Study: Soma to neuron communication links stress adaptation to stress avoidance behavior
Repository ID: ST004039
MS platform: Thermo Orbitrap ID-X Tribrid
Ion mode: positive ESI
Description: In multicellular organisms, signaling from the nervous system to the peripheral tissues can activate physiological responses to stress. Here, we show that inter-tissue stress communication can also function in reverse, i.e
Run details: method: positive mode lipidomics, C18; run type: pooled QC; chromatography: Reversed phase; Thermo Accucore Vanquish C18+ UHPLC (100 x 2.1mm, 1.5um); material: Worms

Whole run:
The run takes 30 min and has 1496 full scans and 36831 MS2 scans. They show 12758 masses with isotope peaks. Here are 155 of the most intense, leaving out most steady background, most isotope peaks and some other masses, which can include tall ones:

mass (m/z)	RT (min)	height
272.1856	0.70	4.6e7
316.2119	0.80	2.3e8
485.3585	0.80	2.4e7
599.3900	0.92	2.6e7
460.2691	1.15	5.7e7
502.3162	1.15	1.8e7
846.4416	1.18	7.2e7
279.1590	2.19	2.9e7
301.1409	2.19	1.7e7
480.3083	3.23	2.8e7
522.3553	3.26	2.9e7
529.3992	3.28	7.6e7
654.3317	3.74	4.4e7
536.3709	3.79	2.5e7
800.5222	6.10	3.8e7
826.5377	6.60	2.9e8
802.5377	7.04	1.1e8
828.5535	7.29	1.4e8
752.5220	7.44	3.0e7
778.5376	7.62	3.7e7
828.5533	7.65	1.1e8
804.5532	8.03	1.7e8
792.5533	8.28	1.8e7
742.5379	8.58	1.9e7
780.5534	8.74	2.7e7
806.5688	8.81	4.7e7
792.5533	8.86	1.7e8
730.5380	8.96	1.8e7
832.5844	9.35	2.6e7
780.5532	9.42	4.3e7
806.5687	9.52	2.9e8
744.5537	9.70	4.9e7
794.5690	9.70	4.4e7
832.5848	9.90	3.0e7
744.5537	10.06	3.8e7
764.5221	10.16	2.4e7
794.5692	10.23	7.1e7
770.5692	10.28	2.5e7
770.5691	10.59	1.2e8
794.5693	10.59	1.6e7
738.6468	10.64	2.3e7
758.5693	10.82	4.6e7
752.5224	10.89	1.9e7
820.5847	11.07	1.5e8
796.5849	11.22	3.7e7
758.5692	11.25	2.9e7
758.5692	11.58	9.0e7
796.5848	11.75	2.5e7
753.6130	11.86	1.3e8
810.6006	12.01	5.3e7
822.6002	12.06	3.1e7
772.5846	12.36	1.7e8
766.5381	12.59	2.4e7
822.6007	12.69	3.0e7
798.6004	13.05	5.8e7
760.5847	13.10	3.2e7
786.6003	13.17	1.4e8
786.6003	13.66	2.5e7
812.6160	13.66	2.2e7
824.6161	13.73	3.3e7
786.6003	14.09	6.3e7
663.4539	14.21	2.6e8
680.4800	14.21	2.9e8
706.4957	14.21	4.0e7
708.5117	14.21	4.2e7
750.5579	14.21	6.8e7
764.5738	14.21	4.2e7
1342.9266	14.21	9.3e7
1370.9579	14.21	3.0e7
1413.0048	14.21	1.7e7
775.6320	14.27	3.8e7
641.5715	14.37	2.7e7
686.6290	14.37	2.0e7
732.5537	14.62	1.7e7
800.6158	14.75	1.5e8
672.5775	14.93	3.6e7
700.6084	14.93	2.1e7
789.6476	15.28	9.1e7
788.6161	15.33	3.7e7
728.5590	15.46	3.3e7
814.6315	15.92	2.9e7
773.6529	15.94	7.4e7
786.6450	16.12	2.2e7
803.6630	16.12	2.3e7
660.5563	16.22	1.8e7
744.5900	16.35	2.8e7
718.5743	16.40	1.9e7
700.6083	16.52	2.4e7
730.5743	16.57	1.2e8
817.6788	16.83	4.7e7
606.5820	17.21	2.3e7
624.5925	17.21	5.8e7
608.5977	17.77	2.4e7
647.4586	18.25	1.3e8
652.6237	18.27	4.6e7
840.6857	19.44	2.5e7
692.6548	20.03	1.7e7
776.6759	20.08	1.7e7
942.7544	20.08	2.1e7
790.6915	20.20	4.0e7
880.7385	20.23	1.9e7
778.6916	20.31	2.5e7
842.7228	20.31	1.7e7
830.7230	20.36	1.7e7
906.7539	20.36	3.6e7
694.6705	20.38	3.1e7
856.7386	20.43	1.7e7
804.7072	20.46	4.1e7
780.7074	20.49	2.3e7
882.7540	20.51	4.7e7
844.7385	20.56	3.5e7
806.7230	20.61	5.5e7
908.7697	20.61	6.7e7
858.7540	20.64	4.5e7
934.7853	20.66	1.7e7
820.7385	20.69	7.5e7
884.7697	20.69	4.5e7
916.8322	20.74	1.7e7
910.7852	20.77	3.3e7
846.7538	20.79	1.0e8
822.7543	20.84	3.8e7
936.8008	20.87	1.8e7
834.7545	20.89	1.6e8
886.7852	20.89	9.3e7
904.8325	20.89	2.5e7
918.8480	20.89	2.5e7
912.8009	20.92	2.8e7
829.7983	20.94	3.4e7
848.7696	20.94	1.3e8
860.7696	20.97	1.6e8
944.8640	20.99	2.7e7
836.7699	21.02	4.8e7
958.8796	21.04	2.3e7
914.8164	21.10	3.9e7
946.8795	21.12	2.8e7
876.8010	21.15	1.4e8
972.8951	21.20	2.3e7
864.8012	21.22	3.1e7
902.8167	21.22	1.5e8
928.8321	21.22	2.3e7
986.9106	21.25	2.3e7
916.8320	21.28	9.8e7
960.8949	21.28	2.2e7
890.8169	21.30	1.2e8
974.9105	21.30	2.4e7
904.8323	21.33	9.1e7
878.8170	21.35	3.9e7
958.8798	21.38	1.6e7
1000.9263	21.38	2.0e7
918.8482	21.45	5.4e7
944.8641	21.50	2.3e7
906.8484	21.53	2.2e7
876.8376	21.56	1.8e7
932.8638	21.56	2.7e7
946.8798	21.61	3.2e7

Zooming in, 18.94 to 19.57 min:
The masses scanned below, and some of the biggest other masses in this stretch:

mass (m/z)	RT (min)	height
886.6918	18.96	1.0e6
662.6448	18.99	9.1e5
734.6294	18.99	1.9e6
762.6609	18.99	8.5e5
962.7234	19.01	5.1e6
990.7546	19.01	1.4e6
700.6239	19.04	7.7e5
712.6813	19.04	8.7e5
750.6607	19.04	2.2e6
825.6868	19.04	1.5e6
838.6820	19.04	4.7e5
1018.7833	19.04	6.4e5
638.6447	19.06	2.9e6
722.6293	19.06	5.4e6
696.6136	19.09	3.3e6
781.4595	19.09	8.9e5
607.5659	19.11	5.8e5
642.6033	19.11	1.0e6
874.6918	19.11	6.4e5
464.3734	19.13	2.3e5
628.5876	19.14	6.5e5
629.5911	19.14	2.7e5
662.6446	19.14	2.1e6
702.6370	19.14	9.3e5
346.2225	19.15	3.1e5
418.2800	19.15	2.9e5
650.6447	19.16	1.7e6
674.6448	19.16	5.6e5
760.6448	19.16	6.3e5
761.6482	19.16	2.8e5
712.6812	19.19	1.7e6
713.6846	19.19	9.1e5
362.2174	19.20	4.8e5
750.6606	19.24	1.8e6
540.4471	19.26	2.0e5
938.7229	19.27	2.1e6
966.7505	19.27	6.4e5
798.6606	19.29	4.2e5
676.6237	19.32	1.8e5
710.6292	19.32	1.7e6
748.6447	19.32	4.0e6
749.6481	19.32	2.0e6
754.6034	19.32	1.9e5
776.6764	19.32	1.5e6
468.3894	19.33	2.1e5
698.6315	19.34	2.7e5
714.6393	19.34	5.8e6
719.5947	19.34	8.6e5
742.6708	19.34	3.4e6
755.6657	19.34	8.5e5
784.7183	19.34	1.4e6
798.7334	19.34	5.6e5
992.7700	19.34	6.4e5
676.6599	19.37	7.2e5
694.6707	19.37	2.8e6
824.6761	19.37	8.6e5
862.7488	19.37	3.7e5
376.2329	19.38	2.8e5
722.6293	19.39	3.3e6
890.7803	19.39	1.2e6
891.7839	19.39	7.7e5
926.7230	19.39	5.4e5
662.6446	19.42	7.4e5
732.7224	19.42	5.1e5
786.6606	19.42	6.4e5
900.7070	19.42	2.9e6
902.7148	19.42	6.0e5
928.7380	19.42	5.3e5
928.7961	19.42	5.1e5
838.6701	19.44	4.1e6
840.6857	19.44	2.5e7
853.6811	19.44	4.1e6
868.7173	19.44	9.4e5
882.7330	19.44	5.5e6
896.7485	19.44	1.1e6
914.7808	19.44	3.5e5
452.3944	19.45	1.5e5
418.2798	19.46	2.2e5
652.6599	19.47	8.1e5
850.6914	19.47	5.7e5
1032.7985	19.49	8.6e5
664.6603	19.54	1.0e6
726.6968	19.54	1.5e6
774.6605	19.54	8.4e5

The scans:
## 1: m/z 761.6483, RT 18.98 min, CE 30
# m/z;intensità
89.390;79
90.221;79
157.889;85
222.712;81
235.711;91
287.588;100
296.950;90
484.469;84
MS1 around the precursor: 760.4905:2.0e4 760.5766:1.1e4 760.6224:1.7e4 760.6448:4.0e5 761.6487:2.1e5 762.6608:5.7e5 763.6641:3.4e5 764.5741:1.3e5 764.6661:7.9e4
The ion is C47H86NO6+. What was isolated is the M+1 isotope of that ion.

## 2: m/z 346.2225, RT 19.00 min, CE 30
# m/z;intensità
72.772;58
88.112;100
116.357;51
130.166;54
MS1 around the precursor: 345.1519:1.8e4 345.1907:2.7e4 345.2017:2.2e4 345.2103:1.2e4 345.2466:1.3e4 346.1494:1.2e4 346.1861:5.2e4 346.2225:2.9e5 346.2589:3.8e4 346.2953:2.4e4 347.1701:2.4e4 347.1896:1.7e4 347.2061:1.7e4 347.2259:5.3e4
Best ion formula, uncertain: C17H32NO6+. A better scan would help confirm this. Much of the strong signal is not assigned to this ion.

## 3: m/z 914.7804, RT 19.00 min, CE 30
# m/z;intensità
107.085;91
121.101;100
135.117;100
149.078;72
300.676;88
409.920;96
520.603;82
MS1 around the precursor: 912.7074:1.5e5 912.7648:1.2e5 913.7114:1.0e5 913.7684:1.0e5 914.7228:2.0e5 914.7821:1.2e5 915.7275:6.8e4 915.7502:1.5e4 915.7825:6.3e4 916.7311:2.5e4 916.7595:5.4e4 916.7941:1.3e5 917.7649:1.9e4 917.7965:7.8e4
Best ion formula, uncertain: C57H104NO7+. The spectrum may be mixed.

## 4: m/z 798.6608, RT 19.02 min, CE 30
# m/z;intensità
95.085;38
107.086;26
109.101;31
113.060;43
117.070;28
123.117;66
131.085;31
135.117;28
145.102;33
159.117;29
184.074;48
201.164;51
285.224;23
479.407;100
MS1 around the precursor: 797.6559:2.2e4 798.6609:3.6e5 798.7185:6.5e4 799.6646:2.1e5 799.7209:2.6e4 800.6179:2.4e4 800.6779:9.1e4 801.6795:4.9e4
By mass alone: 159.117 C12H15+, 135.117 C10H15+, 131.085 C10H11+, 113.060 C6H9O2+, 109.101 C8H13+, 107.086 C8H11+, 95.085 C7H11+.

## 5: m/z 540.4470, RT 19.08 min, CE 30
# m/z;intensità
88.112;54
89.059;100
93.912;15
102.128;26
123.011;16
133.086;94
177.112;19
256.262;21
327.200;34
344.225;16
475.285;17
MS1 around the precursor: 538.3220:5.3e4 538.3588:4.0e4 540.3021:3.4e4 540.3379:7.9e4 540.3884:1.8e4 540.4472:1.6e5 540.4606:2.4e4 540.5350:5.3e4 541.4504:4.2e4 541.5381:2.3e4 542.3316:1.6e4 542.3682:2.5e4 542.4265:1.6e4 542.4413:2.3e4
Best ion formula, uncertain: C28H62NO8+. Class: Organooxygen compounds. The spectrum may be mixed.

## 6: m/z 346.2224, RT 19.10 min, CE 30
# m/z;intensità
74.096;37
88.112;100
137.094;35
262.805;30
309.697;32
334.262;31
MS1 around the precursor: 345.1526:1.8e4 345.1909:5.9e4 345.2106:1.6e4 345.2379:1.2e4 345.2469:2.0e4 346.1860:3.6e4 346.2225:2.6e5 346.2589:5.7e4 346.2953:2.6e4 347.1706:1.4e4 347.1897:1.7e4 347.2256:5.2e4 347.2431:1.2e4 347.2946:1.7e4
Best ion formula, uncertain: C17H32NO6+. A better scan would help confirm this.
Peak formulas, by exact mass: 74.096 C4H12N+ | 88.112 C5H14N+

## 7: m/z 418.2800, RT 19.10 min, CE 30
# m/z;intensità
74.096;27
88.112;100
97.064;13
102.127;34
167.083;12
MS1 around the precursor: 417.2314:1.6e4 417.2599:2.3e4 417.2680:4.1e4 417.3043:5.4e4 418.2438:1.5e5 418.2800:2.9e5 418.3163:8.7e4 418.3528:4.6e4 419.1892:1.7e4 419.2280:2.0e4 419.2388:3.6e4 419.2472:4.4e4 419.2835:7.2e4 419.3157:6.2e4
Best ion formula, uncertain: C21H40NO7+. A better scan would help confirm this.
Peak formulas, by exact mass: 74.096 C4H12N+ | 88.112 C5H14N+ | 97.064 C6H9O+ | 102.127 C6H16N+

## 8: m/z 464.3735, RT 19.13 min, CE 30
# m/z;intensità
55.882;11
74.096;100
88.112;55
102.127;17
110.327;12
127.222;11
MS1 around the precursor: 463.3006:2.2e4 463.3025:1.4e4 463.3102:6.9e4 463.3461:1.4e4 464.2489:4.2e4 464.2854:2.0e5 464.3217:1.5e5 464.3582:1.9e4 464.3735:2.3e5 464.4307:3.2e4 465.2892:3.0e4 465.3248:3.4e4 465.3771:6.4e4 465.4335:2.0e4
The ion is C28H50NO4+. The spectrum may be mixed.
Peak formulas, by exact mass: 74.096 C4H12N+ | 88.112 C5H14N+ | 102.127 C6H16N+

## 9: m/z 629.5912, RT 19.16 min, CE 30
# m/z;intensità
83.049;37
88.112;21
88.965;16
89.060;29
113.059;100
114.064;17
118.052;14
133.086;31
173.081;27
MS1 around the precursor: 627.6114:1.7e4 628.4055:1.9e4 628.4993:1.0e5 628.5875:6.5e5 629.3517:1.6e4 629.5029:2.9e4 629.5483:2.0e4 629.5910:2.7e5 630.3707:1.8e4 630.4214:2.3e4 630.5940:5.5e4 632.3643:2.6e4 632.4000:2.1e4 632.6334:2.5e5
Best ion formula, uncertain: C38H78NO5+. What was isolated is the M+1 isotope of that ion.

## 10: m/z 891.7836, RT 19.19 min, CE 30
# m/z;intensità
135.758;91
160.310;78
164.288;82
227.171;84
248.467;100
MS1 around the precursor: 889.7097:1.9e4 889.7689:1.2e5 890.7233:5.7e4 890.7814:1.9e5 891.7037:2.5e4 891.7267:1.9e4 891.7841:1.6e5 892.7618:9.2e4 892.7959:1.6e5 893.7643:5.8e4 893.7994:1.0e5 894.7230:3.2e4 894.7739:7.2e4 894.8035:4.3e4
Best ion formula, uncertain: C55H104NO7+. What was isolated is the M+1 isotope of that ion.

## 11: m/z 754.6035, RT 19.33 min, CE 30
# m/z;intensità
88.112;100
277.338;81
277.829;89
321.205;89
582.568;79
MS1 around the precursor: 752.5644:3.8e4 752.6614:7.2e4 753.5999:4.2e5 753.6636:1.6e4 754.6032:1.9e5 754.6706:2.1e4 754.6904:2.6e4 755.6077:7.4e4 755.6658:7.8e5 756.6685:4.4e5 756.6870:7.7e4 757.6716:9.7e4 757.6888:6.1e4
The ion is C46H82NaO6+. What was isolated is the M+1 isotope of that ion.

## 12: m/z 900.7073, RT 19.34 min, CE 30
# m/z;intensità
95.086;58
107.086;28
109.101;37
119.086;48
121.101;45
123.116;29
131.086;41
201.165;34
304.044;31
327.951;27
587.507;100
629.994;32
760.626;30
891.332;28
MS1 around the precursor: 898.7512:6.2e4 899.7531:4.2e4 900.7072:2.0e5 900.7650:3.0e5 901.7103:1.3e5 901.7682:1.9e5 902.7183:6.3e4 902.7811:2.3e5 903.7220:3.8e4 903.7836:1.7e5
Best ion formula, uncertain: C58H94NO6+. The spectrum may be mixed.
Peak formulas, by exact mass: 95.086 C7H11+ | 107.086 C8H11+ | 109.101 C8H13+ | 119.086 C9H11+ | 121.101 C9H13+ | 123.116 C9H15+ | 131.086 C10H11+ | 587.507 C41H65NO+•

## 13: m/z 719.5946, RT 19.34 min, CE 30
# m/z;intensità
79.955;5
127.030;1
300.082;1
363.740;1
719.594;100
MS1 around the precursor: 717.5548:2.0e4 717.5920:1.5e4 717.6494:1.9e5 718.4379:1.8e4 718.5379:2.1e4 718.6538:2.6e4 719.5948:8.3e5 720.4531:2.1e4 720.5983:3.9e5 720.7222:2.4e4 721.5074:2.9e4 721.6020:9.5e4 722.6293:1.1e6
Best ion formula, uncertain: C46H80NaO4+. Another ion of the same compound would help confirm this.

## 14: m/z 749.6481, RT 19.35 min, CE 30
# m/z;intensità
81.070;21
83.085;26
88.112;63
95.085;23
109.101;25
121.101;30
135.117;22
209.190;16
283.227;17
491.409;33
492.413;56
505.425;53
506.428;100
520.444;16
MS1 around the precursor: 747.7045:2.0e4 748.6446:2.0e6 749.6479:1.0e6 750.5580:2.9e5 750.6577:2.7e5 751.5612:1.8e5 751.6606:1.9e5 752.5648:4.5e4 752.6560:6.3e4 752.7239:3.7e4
The ion is C46H86NO6+. Class: Glycerolipids. What was isolated is the M+1 isotope of that ion.

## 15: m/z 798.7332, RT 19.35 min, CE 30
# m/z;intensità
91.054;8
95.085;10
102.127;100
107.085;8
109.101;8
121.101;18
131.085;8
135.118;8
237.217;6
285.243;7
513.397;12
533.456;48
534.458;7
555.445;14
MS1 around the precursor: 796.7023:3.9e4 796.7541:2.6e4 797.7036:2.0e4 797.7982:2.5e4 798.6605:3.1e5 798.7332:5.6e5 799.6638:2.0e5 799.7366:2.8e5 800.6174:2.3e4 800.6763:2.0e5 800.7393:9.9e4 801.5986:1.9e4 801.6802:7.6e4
By mass alone: 131.085 C10H11+, 121.101 C9H13+, 109.101 C8H13+, 107.085 C8H11+, 102.127 C6H16N+, 95.085 C7H11+, 91.054 C7H7+.

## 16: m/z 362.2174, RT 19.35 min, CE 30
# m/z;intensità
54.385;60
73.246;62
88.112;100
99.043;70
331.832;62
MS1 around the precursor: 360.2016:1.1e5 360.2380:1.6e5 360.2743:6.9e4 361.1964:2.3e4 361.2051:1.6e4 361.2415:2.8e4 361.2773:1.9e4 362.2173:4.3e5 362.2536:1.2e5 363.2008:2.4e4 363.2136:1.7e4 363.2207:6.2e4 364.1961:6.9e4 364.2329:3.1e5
Best ion formula, uncertain: C17H32NO7+. A better scan would help confirm this. Much of the strong signal is not assigned to this ion.

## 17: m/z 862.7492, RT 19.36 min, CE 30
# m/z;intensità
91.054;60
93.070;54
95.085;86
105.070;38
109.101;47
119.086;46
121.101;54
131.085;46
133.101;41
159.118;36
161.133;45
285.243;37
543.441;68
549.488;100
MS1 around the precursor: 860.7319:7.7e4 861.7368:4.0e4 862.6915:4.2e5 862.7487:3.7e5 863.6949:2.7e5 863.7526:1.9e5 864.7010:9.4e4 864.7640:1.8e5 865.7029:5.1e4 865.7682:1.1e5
Best ion formula, uncertain: C53H100NO7+. The spectrum may be mixed.
Peak formulas, by exact mass: 91.054 C7H7+ | 93.070 C7H9+ | 95.085 C7H11+ | 105.070 C8H9+ | 109.101 C8H13+ | 119.086 C9H11+ | 121.101 C9H13+ | 131.085 C10H11+ | 133.101 C10H13+ | 161.133 C12H17+ | 285.243 C17H33O3+ | 549.488 C35H65O4+

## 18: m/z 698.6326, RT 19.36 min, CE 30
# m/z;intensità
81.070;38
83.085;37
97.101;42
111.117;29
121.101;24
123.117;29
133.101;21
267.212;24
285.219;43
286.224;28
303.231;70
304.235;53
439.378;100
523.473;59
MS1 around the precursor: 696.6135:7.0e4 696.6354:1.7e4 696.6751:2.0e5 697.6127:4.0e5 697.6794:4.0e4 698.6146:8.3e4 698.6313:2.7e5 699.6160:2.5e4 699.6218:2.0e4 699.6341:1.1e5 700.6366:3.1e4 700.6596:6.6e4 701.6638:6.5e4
By mass alone: 133.101 C10H13+, 123.117 C9H15+, 121.101 C9H13+, 97.101 C7H13+, 83.085 C6H11+, 81.070 C6H9+.

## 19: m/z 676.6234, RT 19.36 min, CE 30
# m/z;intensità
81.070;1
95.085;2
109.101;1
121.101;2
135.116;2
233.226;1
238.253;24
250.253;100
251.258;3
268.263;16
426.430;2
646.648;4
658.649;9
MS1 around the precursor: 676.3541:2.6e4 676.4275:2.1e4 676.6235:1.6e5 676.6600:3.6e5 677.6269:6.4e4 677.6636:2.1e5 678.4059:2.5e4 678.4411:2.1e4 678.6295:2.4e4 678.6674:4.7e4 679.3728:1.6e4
A weak lead: Cer 43:3;O3, C43H81NO4, [M+H]+. The spectrum may be mixed.
Peak formulas, by exact mass: 238.253 C16H32N+ | 250.253 C17H32N+ | 268.263 C17H34NO+

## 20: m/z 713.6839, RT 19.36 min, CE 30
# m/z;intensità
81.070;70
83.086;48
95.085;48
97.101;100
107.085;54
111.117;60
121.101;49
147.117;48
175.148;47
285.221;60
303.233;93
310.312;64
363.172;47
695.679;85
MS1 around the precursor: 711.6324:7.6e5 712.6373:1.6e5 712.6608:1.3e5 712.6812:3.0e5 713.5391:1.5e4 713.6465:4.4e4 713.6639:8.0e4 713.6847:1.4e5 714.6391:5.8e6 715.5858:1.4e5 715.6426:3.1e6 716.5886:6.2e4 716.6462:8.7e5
Probably Cer 44:0;O4, C44H89NO5, as [M+H]+. What was isolated is the M+1 isotope of that ion.

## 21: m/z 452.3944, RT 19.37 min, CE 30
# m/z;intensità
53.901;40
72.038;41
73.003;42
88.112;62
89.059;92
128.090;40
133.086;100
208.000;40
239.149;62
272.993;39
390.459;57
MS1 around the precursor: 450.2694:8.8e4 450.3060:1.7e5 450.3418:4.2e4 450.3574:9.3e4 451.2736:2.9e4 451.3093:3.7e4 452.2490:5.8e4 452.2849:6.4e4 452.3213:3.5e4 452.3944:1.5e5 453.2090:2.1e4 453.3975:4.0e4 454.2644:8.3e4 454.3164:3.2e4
Best ion formula, uncertain: C24H54NO6+. The spectrum may be mixed.
Peak formulas, by exact mass: 239.149 C10H23O6+

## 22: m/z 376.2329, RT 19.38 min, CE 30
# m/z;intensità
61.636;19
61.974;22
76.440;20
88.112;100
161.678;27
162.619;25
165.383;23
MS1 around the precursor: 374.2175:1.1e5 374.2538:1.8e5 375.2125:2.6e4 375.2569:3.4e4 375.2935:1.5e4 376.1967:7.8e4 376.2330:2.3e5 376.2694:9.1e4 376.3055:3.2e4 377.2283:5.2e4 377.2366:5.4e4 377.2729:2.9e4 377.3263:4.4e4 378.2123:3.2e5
Best ion formula, uncertain: C18H34NO7+. A better scan would help confirm this. Much of the strong signal is not assigned to this ion.

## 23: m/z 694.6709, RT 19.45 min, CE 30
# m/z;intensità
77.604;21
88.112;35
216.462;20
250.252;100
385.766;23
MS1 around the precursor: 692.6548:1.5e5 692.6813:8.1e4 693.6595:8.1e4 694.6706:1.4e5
Best ion formula, uncertain: C44H88NO4+. Class: Sphingolipids.
Peak formulas, by exact mass: 88.112 C5H14N+ | 250.252 C17H32N+

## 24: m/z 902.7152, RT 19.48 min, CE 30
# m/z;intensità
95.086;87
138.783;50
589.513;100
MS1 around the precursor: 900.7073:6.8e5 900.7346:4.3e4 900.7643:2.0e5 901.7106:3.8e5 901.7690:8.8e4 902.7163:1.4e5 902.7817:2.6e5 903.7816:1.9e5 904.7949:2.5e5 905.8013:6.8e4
Best ion formula, uncertain: C58H94NO6+. What was isolated is the M+2 isotope of that ion. The spectrum may be mixed.

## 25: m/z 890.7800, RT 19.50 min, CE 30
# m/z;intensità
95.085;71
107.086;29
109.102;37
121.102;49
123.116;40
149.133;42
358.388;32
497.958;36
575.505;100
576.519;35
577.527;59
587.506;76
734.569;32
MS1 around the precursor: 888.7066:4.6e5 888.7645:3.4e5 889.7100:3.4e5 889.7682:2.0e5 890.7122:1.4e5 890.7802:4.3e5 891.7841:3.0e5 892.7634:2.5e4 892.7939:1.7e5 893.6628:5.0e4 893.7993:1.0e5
The ion is C55H104NO7+. A better scan would help confirm this.

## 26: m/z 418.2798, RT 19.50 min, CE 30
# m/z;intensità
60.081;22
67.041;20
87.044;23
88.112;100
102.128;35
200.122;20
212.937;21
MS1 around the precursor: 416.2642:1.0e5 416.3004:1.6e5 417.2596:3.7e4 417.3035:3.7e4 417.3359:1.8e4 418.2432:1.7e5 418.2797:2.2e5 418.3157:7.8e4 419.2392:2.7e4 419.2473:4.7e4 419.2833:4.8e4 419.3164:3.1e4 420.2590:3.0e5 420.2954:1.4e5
Best ion formula, uncertain: C21H40NO7+. The spectrum may be mixed.
Peak formulas, by exact mass: 60.081 C3H10N+ | 87.044 C4H7O2+ | 88.112 C5H14N+ | 102.128 C6H16N+

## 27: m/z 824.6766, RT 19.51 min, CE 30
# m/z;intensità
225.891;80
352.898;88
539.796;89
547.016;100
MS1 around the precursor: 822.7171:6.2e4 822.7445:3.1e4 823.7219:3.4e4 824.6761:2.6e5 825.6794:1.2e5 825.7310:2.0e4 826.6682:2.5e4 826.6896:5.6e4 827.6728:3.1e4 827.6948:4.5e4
Best ion formula, uncertain: C52H90NO6+. A better scan would help confirm this. Much of the strong signal is not assigned to this ion.

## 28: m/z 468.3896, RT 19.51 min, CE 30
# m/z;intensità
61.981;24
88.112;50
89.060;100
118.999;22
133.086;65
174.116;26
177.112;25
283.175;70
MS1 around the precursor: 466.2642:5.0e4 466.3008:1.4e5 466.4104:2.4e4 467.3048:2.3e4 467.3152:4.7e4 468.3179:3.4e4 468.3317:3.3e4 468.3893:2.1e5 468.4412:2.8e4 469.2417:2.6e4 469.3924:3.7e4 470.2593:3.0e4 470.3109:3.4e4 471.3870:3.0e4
Best ion formula, uncertain: C24H54NO7+. Class: Organooxygen compounds.
Peak formulas, by exact mass: 283.175 C12H27O7+

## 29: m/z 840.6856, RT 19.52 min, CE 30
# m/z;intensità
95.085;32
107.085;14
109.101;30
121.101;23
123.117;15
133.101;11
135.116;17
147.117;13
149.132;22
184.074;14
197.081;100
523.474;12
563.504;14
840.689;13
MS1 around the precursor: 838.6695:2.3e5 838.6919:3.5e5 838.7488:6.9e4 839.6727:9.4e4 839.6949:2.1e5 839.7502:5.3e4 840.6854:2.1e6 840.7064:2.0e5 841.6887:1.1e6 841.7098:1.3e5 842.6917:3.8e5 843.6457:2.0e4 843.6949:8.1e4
By mass alone: 149.132 C11H17+, 147.117 C11H15+, 133.101 C10H13+, 123.117 C9H15+, 121.101 C9H13+, 109.101 C8H13+, 107.085 C8H11+, 95.085 C7H11+.

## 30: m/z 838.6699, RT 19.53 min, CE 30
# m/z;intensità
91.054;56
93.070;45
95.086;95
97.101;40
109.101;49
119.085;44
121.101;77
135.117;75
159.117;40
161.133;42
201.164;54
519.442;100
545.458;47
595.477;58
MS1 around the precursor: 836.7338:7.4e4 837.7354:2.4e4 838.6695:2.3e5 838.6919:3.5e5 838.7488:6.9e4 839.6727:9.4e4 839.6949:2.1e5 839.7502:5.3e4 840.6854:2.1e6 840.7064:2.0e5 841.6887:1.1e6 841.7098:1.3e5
By mass alone: 161.133 C12H17+, 159.117 C12H15+, 135.117 C10H15+, 121.101 C9H13+, 119.085 C9H11+, 109.101 C8H13+, 97.101 C7H13+, 95.086 C7H11+, 93.070 C7H9+, 91.054 C7H7+. Possible markers: 91.054 (benzyl or tropylium). The spectrum may be mixed.

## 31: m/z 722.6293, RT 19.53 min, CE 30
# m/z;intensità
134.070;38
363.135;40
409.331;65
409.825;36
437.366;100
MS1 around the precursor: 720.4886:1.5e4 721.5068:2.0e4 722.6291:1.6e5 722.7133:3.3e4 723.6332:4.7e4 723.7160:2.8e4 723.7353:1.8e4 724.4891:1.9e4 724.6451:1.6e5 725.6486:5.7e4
Best ion formula, uncertain: C44H84NO6+.

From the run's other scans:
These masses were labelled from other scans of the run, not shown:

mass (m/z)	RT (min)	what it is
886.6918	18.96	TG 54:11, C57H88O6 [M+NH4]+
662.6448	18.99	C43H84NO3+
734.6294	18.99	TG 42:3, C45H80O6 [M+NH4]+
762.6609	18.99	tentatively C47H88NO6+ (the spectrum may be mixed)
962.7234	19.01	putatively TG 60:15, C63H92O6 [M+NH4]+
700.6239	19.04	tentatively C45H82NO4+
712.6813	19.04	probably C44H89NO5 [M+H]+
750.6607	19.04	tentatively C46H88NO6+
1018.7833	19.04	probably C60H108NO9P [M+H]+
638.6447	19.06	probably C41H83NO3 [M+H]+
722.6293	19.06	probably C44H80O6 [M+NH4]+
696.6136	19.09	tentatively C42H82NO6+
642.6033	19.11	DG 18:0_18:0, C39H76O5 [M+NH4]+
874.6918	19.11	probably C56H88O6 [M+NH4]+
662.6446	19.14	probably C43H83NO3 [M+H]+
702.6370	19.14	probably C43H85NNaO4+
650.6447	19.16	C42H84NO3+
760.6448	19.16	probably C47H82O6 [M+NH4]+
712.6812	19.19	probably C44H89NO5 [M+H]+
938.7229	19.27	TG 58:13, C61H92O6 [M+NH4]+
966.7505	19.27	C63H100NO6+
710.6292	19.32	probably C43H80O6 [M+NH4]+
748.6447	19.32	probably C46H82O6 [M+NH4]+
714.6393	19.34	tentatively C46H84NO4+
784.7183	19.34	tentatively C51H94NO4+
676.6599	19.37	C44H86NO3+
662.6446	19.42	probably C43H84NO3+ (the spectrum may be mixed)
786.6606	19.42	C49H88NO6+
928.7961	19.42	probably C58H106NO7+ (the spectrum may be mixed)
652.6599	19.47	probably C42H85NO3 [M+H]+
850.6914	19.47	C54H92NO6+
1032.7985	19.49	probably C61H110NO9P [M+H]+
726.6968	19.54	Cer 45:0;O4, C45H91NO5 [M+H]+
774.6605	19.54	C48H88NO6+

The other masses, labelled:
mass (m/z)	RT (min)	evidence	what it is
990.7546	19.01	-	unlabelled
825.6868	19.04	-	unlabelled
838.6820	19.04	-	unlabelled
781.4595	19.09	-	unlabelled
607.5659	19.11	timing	probably [M+H-H2O]+ of the molecule that gives 642.6033 (DG 18:0_18:0)
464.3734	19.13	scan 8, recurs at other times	C28H50NO4+ (the spectrum may be mixed) (perhaps background, or a peak's tail)
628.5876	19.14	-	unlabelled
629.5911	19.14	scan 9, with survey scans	probably an isotope peak of 628.5876
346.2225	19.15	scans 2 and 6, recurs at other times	tentatively C17H32NO6+ (the spectrum may be mixed) (perhaps background, or a peak's tail)
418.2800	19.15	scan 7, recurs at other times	tentatively C21H40NO7+ (perhaps background, or a peak's tail)
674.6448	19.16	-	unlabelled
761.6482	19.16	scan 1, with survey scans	probably an isotope peak of 760.6448
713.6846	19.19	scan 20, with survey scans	probably an isotope peak of 712.6812
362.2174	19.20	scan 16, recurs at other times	tentatively C17H32NO7+ (the spectrum may be mixed) (perhaps background, or a peak's tail)
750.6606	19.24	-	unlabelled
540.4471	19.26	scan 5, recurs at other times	tentatively C28H62NO8+ (the spectrum may be mixed) (perhaps background, or a peak's tail)
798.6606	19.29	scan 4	unlabelled
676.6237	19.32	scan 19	tentatively Cer 43:3;O3, C43H81NO4 [M+H]+ (the spectrum may be mixed)
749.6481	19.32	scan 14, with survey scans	probably an isotope peak of 748.6447
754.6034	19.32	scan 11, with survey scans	probably an isotope peak of 753.5999
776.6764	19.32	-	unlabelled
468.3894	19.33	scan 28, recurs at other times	tentatively C24H54NO7+ (perhaps background, or a peak's tail)
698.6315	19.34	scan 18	unlabelled
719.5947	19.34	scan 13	tentatively C46H80NaO4+
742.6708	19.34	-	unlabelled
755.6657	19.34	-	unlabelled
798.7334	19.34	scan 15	unlabelled
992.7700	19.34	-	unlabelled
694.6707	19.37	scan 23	tentatively C44H88NO4+
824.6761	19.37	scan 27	tentatively C52H90NO6+ (the spectrum may be mixed)
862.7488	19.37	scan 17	tentatively C53H100NO7+ (the spectrum may be mixed)
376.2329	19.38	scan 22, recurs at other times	tentatively C18H34NO7+ (the spectrum may be mixed) (perhaps background, or a peak's tail)
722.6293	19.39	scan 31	tentatively C44H84NO6+
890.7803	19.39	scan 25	probably C55H104NO7+
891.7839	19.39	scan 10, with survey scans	probably an isotope peak of 890.7803
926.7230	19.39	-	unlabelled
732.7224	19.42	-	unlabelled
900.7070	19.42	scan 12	tentatively C58H94NO6+ (the spectrum may be mixed)
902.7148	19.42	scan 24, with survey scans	probably an isotope peak of 900.7070
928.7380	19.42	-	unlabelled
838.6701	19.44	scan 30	unlabelled
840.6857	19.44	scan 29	unlabelled
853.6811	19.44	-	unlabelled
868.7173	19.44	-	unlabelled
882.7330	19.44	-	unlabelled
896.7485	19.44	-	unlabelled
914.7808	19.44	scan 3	tentatively C57H104NO7+ (the spectrum may be mixed)
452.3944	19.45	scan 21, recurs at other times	tentatively C24H54NO6+ (the spectrum may be mixed) (perhaps background, or a peak's tail)
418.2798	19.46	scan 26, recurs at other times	tentatively C21H40NO7+ (the spectrum may be mixed) (perhaps background, or a peak's tail)
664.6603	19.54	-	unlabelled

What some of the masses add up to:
- At 19.11 min, 2 masses probably come from one molecule, DG 18:0_18:0 (C39H76O5): 642.6033 [M+NH4]+ and 607.5659 [M+H-H2O]+.